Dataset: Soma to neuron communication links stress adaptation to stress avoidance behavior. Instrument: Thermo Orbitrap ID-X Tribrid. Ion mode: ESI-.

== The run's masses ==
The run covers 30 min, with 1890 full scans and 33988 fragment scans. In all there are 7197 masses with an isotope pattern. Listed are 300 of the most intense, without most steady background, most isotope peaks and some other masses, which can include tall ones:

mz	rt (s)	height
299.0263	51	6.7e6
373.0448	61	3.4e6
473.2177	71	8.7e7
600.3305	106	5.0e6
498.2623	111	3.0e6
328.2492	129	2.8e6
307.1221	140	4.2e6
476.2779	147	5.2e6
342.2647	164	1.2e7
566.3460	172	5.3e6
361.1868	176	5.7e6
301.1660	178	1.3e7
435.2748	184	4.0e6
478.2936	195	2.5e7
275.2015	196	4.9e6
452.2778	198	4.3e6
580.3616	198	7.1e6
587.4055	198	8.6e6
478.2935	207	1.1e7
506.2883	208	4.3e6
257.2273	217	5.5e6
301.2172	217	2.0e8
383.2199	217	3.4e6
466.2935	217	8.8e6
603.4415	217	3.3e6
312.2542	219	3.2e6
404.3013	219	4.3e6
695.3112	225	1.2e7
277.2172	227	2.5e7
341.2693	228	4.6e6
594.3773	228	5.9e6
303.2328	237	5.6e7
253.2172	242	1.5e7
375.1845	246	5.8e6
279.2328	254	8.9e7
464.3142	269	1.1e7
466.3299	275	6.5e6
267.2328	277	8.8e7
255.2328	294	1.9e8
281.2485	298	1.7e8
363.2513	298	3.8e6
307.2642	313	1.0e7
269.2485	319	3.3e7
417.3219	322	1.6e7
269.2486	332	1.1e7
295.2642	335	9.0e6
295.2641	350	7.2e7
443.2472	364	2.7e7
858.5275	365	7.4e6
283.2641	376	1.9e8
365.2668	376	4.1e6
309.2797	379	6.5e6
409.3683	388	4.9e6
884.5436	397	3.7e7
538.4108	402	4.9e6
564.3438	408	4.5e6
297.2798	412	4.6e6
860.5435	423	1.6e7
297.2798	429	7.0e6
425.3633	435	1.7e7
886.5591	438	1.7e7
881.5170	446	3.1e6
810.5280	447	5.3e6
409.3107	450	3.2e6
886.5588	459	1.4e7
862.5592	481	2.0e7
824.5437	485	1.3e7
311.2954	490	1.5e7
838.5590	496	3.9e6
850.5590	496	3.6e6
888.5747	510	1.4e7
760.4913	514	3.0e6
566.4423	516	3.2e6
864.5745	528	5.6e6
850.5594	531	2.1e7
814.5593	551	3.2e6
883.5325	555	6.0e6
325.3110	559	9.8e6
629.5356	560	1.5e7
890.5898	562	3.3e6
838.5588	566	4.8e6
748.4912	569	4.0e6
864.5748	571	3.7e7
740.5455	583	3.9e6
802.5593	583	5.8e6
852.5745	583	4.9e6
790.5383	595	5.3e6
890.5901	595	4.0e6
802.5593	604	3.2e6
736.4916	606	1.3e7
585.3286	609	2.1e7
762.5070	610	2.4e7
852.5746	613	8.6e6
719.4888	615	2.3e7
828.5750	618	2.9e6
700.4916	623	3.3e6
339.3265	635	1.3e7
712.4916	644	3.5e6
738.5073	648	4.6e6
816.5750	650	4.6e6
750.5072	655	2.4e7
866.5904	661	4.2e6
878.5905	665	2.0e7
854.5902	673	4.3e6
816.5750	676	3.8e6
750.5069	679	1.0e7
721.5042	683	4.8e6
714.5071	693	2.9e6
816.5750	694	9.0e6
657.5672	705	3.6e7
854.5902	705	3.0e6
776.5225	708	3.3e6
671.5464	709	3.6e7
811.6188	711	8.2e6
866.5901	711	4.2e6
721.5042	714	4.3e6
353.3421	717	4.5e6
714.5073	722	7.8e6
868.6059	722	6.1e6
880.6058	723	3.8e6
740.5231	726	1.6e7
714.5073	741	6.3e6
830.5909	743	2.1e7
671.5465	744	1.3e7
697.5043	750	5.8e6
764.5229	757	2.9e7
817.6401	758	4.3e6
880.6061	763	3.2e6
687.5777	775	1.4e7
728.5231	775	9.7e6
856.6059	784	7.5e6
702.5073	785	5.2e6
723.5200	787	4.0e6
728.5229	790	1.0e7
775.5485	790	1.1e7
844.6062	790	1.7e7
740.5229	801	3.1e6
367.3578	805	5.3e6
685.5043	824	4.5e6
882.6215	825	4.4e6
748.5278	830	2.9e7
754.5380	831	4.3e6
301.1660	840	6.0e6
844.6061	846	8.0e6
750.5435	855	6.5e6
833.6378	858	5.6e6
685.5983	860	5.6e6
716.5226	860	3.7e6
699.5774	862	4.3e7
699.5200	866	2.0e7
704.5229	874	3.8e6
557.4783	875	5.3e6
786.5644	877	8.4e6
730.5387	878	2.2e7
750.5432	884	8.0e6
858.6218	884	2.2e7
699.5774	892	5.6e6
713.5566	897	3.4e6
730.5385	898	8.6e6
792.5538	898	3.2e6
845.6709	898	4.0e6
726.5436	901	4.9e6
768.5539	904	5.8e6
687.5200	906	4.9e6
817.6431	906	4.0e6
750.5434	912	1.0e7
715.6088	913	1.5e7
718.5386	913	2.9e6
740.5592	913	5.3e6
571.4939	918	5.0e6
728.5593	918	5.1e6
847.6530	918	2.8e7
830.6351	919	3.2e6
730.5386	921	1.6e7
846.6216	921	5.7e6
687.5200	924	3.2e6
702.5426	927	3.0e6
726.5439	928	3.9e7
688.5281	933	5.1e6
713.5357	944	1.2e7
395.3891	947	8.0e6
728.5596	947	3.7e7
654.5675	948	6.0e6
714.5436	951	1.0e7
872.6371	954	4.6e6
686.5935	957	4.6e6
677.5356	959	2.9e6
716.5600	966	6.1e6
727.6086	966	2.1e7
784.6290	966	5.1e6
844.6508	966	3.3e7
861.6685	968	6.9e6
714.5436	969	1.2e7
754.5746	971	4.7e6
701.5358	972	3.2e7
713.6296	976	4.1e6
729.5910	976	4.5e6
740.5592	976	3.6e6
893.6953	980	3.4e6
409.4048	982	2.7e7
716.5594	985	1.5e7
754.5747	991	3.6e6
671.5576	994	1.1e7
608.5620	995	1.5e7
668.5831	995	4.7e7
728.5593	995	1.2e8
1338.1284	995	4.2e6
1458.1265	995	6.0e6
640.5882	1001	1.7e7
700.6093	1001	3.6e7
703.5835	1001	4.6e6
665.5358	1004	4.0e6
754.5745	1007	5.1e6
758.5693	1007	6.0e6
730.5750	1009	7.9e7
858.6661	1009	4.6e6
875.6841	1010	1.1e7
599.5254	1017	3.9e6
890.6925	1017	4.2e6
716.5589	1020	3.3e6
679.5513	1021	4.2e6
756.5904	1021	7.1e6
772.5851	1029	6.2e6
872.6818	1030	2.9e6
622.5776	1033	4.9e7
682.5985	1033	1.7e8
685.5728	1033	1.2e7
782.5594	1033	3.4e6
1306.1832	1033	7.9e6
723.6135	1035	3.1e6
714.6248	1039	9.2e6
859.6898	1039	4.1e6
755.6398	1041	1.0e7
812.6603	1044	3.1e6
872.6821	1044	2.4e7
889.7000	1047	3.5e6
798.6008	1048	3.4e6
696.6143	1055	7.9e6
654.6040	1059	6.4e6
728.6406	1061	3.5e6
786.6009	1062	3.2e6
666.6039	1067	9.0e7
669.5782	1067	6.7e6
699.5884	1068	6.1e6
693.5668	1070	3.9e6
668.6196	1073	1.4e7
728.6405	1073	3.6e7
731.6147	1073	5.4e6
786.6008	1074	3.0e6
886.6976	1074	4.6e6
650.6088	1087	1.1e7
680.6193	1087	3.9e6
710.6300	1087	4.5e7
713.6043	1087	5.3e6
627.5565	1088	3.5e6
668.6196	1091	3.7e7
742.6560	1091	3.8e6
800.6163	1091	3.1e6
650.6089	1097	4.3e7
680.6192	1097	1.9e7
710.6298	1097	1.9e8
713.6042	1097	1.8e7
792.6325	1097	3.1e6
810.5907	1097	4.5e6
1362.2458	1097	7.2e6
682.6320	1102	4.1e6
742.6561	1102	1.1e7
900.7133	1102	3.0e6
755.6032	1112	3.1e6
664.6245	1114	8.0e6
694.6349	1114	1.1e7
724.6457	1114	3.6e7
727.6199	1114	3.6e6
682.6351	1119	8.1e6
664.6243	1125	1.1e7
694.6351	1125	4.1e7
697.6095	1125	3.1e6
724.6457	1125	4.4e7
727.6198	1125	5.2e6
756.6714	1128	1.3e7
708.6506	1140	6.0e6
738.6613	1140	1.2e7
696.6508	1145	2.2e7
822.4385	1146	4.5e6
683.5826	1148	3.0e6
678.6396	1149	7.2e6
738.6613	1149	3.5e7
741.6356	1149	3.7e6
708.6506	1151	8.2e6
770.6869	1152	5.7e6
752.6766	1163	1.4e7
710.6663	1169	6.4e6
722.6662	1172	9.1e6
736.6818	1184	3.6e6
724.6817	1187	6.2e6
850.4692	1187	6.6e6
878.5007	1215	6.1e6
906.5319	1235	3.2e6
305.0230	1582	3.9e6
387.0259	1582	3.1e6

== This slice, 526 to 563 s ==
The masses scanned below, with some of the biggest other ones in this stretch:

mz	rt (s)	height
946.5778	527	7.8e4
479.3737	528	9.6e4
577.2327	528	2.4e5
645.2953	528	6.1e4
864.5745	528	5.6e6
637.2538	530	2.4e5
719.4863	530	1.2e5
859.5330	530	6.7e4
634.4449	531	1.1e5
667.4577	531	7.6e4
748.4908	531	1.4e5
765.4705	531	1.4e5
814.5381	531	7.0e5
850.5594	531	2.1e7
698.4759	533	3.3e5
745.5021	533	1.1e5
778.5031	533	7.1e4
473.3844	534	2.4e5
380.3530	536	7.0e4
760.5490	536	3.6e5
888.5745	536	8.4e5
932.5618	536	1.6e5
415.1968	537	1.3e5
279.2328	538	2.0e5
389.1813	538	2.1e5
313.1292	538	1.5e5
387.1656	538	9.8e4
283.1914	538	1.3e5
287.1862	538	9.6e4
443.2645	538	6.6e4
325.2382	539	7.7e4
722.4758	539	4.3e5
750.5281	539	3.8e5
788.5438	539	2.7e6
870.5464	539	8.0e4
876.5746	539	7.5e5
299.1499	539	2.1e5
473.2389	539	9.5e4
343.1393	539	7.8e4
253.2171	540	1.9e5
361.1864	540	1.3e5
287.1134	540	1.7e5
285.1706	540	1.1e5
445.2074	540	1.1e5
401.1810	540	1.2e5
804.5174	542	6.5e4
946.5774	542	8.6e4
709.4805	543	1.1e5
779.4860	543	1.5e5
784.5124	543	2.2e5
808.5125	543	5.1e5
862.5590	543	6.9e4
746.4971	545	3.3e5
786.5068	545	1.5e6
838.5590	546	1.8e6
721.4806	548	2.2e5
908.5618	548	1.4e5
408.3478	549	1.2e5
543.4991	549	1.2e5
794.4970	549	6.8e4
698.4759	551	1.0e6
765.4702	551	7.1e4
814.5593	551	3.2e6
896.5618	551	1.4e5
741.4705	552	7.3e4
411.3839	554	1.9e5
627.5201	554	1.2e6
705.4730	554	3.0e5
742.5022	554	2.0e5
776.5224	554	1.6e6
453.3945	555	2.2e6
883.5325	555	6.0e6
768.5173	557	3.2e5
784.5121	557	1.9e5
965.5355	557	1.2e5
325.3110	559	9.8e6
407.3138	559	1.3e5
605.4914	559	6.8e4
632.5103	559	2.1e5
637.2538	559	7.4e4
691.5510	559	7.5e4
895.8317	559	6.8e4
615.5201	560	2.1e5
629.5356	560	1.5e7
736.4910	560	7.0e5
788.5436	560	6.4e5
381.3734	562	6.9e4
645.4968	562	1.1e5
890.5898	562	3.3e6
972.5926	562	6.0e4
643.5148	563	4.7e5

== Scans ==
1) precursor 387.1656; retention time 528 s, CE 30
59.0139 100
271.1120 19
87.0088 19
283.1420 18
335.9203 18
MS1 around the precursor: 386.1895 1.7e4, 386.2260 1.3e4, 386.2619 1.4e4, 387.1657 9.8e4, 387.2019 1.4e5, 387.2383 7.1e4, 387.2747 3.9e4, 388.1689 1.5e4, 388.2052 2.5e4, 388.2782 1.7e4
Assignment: Ion formula probably C18H27O9-. Confidence 0.89. The spectrum may be mixed.

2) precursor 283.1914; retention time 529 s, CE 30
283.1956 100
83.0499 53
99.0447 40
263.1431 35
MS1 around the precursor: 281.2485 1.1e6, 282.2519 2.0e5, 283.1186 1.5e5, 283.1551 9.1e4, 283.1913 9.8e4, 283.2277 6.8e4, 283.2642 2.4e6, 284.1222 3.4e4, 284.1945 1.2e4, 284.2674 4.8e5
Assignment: Ion formula probably C16H27O4-. Confidence 0.88. The spectrum may be mixed.

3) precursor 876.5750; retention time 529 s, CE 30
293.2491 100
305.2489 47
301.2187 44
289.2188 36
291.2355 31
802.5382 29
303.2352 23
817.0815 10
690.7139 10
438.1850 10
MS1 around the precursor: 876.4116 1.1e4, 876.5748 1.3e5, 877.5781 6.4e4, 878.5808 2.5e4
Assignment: Level 3: PC 39:7 | C47H80NO8P | [M+CH3COO]-.

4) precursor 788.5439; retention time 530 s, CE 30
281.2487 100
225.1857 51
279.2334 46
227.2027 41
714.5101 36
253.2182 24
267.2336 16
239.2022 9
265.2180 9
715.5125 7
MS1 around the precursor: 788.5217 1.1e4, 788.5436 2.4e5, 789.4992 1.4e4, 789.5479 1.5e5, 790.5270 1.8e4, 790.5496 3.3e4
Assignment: Fragments are those of a phosphatidylcholine. Mass fits PC 32:2, C40H76NO8P, as [M+CH3COO]-.

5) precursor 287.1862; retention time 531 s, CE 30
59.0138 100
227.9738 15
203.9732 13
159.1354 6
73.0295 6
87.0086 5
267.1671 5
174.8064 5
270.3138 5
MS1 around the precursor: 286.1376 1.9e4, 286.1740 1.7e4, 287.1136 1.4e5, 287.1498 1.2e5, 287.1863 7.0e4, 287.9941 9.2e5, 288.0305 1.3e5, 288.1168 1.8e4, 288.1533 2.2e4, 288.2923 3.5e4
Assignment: Ion formula C15H27O5-; adduct and structure open. Another ion of the same compound would help confirm this. Confidence 0.91.

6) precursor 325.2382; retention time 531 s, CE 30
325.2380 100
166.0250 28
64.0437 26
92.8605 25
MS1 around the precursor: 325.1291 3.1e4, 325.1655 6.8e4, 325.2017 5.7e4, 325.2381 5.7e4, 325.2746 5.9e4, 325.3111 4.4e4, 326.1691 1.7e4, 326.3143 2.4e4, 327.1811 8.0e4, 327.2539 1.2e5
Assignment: Ion formula probably C19H33O4-. This scan alone may not settle the call. The spectrum may be mixed.

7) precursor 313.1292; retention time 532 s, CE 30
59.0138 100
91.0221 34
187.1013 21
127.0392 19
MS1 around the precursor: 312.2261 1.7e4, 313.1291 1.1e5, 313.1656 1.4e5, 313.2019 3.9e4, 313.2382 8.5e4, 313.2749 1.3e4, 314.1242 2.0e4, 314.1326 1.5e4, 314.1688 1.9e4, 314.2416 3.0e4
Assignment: Ion formula probably C15H21O7-. This scan alone may not settle the call. Confidence 0.83. The spectrum may be mixed.

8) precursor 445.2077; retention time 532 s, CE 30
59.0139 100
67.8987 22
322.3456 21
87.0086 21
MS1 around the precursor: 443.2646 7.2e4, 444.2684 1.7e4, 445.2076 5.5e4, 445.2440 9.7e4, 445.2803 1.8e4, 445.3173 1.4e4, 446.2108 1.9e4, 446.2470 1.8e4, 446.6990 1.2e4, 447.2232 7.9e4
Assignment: Ion formula probably C21H33O10-. Another ion of the same compound would help confirm this. Confidence 0.88. The spectrum may be mixed.

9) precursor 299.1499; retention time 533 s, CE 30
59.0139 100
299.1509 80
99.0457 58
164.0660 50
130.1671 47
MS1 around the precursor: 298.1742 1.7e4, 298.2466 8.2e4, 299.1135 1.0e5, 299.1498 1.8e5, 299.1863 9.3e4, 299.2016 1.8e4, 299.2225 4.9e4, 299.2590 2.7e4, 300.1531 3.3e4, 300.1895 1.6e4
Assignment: Ion formula probably C15H23O6-. Confidence 0.63. The spectrum may be mixed.

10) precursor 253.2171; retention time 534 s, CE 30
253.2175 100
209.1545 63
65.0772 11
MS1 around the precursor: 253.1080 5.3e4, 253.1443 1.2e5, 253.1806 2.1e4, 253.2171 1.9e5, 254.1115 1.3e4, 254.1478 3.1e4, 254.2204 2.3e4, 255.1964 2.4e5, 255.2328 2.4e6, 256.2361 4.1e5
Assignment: Ion formula C16H29O2-; adduct and structure open. This scan alone may not settle the call. Confidence 0.97. The spectrum may be mixed.

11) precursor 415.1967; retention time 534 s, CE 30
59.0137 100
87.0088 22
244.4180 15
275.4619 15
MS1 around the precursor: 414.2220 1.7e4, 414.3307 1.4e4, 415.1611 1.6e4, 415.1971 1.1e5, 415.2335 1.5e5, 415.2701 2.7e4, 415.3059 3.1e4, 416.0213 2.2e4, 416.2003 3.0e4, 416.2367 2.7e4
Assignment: Ion formula C20H31O9-; adduct and structure open. Confidence 0.96. The spectrum may be mixed.

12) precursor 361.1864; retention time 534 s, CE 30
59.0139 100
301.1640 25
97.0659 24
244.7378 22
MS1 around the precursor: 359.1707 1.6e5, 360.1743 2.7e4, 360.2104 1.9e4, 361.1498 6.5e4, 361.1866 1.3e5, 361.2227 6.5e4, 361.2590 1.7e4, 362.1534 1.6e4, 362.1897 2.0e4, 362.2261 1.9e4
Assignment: Ion formula C17H29O8-; adduct and structure open. Confidence 0.99.

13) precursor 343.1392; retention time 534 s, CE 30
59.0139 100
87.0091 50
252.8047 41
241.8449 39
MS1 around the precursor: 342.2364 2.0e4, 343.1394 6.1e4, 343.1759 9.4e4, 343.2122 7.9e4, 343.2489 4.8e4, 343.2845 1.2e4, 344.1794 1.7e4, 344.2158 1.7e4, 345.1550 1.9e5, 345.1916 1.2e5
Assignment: Ion formula probably C16H23O8-. Confidence 0.89. The spectrum may be mixed.

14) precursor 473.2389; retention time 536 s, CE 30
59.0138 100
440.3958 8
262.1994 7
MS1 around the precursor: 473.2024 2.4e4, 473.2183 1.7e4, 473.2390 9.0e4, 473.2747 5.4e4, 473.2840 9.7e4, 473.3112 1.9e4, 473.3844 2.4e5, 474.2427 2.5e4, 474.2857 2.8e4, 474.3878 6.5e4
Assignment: Ion formula probably C23H37O10-. Another ion of the same compound would help confirm this. Confidence 0.68. The spectrum may be mixed.

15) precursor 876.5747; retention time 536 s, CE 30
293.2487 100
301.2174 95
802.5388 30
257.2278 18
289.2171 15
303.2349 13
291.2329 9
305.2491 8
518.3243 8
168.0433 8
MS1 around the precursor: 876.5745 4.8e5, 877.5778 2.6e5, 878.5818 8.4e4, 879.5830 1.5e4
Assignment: Lipid: PC 19:2_20:5 (C47H80NO8P, [M+CH3COO]-). Chain lengths come from the fragments; sn-positions and double-bond positions are open.

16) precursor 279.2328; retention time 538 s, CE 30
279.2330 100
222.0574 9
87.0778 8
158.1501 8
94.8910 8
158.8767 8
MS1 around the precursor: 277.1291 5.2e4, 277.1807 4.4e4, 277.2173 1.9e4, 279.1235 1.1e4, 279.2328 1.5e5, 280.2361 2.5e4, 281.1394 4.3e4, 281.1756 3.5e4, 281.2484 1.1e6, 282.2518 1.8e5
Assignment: Ion formula C18H31O2-; adduct and structure open. This scan alone may not settle the call.

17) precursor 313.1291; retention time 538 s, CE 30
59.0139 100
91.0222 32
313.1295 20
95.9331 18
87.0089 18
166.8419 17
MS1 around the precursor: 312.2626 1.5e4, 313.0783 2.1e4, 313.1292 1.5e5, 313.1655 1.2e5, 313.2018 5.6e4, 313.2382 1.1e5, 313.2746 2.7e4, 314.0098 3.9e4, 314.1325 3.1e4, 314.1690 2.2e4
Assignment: Ion formula probably C15H21O7-. This scan alone may not settle the call. Confidence 0.83. The spectrum may be mixed.

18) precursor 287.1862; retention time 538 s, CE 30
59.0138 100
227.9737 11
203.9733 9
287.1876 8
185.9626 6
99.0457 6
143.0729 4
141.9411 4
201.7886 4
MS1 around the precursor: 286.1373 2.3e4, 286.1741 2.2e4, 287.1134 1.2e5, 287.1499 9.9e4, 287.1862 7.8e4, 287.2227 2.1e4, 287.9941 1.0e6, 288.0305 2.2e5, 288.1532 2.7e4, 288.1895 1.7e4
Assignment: Ion formula probably C15H27O5-. Another ion of the same compound would help confirm this. Confidence 0.81. The spectrum may be mixed.

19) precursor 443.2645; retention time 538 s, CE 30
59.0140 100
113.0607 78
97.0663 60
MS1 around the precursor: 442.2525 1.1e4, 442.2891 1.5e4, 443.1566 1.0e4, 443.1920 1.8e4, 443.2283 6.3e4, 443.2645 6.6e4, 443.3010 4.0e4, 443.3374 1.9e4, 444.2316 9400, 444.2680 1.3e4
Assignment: Ion formula probably C23H39O8-. This scan alone may not settle the call. Confidence 0.78. The spectrum may be mixed.

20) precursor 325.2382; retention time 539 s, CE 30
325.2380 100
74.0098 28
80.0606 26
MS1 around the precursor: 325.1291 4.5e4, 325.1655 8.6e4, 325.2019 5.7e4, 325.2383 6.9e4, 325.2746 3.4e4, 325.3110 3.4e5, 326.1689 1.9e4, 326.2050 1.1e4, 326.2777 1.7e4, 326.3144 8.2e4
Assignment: Ion formula probably C19H33O4-. This scan alone may not settle the call. The spectrum may be mixed.

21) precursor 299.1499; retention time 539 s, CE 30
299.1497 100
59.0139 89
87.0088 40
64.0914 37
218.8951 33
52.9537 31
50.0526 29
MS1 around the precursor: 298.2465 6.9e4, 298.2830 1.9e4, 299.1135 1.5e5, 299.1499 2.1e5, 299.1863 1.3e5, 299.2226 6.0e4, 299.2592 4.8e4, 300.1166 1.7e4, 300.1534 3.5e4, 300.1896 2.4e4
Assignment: Ion formula C15H23O6-; adduct and structure open. This scan alone may not settle the call. The spectrum may be mixed.

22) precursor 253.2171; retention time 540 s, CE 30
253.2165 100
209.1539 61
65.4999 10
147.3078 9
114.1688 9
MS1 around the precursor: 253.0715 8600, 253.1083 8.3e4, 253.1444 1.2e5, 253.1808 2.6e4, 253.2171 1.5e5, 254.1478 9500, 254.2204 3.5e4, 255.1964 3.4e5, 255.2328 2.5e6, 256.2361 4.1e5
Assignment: C16H29O2-; most likely C16H30O2 as [M-H]-. No structure assigned. This scan alone may not settle the call. Confidence 0.74. The spectrum may be mixed.

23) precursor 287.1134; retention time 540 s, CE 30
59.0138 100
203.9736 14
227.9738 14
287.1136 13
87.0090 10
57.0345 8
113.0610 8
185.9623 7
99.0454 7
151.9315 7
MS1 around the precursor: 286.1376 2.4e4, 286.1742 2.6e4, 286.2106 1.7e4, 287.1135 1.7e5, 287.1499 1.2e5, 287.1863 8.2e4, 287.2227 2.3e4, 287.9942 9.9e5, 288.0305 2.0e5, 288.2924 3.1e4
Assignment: Ion formula probably C13H19O7-. Confidence 0.56. The spectrum may be mixed.

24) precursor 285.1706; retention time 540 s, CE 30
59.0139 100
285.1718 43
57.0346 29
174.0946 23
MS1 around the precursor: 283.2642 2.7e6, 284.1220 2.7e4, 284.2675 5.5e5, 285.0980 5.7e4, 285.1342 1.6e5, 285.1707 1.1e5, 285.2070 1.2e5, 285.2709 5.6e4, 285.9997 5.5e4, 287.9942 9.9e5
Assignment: Ion formula probably C15H25O5-. Confidence 0.83. The spectrum may be mixed.

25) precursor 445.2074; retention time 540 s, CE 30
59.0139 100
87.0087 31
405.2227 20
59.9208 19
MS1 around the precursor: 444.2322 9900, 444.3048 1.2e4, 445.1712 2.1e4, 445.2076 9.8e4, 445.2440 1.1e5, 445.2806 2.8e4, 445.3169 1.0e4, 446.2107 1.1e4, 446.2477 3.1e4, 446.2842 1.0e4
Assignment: Ion formula C21H33O10-; adduct and structure open. This scan alone may not settle the call. Confidence 0.97. The spectrum may be mixed.

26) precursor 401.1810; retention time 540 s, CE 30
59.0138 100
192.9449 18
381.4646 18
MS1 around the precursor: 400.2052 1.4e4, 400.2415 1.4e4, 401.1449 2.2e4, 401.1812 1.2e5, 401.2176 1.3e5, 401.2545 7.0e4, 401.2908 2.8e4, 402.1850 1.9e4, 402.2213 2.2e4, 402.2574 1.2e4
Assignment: Ion formula probably C19H29O9-. This scan alone may not settle the call. Confidence 0.89. The spectrum may be mixed.

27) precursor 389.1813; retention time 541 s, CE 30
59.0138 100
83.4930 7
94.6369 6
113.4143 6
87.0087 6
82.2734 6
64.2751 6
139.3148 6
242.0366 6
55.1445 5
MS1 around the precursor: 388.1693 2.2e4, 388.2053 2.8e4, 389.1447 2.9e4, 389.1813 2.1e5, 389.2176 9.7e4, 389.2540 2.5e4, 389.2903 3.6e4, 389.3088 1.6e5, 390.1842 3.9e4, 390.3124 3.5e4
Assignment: Ion formula probably C18H29O9-. Confidence 0.75. The spectrum may be mixed.

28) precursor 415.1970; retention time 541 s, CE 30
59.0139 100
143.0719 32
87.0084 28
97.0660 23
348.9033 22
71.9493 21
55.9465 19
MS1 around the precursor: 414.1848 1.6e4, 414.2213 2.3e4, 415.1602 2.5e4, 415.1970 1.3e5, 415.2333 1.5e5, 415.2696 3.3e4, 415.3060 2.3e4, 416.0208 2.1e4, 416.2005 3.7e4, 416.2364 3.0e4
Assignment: Ion formula probably C20H31O9-. Confidence 0.71. The spectrum may be mixed.

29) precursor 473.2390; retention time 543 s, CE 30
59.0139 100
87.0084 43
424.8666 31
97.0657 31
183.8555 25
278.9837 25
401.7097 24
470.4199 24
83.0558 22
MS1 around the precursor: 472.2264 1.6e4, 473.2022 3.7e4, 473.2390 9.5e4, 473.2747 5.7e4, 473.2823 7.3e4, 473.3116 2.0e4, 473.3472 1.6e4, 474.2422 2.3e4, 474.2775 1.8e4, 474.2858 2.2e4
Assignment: Ion formula probably C23H37O10-. This scan alone may not settle the call. Confidence 0.71. The spectrum may be mixed.

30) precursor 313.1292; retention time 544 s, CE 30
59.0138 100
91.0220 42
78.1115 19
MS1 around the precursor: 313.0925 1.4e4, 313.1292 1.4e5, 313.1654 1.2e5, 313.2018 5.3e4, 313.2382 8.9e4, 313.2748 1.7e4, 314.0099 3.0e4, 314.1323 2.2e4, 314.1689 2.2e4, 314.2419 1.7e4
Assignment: Ion formula probably C15H21O7-. This scan alone may not settle the call. Confidence 0.83. The spectrum may be mixed.

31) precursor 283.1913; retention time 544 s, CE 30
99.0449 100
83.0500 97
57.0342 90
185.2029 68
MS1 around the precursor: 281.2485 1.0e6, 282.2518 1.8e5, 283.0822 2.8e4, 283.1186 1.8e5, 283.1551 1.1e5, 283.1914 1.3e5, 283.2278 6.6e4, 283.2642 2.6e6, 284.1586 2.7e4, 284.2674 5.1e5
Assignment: Ion formula C16H27O4-; adduct and structure open. Confidence 0.95.

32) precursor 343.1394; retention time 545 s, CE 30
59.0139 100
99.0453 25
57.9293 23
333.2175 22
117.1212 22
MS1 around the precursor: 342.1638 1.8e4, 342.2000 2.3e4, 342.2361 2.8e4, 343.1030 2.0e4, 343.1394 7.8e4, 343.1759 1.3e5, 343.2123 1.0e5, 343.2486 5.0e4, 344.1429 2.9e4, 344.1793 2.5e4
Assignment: Ion formula C16H23O8-; adduct and structure open. Confidence 0.93.

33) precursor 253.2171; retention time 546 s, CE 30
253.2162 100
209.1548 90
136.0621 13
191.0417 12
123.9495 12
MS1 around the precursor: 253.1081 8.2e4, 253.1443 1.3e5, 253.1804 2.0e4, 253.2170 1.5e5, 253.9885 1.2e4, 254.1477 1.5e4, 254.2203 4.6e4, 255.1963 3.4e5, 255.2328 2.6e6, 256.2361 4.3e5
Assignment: Ion formula C16H29O2-; adduct and structure open. May be an in-source fragment. Confidence 1.00.

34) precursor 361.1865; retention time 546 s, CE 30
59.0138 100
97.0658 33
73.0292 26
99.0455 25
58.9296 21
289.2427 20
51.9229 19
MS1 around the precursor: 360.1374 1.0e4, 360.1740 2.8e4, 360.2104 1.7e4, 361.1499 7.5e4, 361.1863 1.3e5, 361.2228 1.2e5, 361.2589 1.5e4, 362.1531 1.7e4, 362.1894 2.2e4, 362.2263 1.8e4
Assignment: Ion formula C17H29O8-; adduct and structure open. Confidence 1.00.

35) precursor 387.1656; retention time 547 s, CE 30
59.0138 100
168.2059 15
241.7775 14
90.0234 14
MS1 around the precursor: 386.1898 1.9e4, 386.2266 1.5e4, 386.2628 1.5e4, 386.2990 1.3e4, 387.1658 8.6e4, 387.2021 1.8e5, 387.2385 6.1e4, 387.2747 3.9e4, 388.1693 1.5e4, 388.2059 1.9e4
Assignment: Ion formula probably C18H27O9-. Confidence 0.90. The spectrum may be mixed.

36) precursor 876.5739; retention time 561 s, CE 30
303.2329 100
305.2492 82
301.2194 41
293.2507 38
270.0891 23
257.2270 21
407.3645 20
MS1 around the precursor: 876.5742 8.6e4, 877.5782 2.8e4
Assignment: C49H83NO10P-; most likely C48H82NO8P as [M+HCOO]-. No structure assigned. Confidence 0.97. Class: Glycerophospholipids.

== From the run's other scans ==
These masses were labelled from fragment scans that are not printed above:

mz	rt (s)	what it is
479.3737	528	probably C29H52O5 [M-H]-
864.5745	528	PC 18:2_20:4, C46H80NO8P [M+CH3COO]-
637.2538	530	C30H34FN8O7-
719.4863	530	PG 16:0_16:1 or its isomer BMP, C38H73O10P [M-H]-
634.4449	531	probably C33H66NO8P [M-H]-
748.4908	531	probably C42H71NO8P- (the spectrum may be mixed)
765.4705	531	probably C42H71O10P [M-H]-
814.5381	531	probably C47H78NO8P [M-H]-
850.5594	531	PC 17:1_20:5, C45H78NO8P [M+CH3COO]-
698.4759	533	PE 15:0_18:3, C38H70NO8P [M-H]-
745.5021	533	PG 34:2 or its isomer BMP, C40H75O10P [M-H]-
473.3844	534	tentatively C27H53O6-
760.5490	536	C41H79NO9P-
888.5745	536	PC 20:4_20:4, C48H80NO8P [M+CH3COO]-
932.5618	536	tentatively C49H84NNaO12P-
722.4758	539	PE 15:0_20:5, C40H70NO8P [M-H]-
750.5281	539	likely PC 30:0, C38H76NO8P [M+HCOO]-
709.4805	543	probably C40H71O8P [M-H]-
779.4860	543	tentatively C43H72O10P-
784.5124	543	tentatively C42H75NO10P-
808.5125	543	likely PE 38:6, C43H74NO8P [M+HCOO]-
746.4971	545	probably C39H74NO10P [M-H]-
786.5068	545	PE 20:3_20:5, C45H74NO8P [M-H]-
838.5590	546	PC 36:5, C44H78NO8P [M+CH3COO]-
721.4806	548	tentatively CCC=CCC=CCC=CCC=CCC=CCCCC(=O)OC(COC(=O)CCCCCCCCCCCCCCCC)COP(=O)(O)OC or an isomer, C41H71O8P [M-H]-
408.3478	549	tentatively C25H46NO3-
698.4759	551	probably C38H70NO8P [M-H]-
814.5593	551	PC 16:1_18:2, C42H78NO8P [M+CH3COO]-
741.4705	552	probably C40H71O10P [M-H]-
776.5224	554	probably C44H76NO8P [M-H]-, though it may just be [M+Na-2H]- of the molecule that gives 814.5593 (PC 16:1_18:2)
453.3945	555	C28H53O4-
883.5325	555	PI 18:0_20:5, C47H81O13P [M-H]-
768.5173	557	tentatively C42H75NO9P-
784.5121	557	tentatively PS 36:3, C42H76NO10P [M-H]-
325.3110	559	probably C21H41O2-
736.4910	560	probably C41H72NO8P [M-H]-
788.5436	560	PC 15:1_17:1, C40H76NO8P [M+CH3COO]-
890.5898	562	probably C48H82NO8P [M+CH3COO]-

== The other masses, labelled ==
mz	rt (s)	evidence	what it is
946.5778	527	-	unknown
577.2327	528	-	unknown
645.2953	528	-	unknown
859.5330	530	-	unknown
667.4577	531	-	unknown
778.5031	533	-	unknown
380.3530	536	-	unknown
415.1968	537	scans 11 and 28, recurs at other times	C20H31O9- (the spectrum may be mixed) (perhaps background, or a peak's tail)
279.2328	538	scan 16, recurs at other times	probably C18H31O2- (perhaps background, or a peak's tail)
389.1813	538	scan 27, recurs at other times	tentatively C18H29O9- (the spectrum may be mixed) (perhaps background, or a peak's tail)
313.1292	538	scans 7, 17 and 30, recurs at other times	tentatively C15H21O7- (the spectrum may be mixed) (perhaps background, or a peak's tail)
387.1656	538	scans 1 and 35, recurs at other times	tentatively C18H27O9- (the spectrum may be mixed) (perhaps background, or a peak's tail)
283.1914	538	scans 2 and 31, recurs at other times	tentatively C16H27O4- (the spectrum may be mixed) (perhaps background, or a peak's tail)
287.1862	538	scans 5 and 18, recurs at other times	probably C15H27O5- (perhaps background, or a peak's tail)
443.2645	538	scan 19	tentatively C23H39O8- (the spectrum may be mixed)
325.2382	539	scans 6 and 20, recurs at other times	tentatively C19H33O4- (the spectrum may be mixed) (perhaps background, or a peak's tail)
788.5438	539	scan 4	PC 32:2, C40H76NO8P [M+CH3COO]-
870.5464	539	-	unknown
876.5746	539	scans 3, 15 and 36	PC 39:7, C47H80NO8P [M+CH3COO]-
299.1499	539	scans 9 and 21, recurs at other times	tentatively C15H23O6- (the spectrum may be mixed) (perhaps background, or a peak's tail)
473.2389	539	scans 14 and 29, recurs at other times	tentatively C23H37O10- (the spectrum may be mixed) (perhaps background, or a peak's tail)
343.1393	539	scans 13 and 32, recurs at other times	tentatively C16H23O8- (the spectrum may be mixed) (perhaps background, or a peak's tail)
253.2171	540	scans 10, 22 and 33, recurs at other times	probably C16H30O2 [M-H]- (the spectrum may be mixed) (perhaps background, or a peak's tail)
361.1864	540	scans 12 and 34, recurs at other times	C17H29O8- (perhaps background, or a peak's tail)
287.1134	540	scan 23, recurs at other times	tentatively C13H19O7- (the spectrum may be mixed) (perhaps background, or a peak's tail)
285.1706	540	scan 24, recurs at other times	tentatively C15H25O5- (the spectrum may be mixed) (perhaps background, or a peak's tail)
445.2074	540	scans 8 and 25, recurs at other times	tentatively C21H33O10- (the spectrum may be mixed) (perhaps background, or a peak's tail)
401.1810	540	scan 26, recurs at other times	tentatively C19H29O9- (the spectrum may be mixed) (perhaps background, or a peak's tail)
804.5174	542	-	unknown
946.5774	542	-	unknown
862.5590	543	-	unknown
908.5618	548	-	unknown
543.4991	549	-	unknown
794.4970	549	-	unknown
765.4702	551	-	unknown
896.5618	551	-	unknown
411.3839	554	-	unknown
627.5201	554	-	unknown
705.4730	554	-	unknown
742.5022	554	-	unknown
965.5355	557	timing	probably [M-H+CH3COONa]- of the molecule that gives 883.5325 (PI 18:0_20:5)
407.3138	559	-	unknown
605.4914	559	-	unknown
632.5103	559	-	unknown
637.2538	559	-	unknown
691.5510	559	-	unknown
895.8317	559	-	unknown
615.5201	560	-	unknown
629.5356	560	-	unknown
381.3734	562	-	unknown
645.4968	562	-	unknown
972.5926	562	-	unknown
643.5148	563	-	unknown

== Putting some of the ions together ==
- At 555 s, 2 masses probably come from one molecule, PI 18:0_20:5 (C47H81O13P): 883.5325 [M-H]- and 965.5355 [M-H+CH3COONa]-.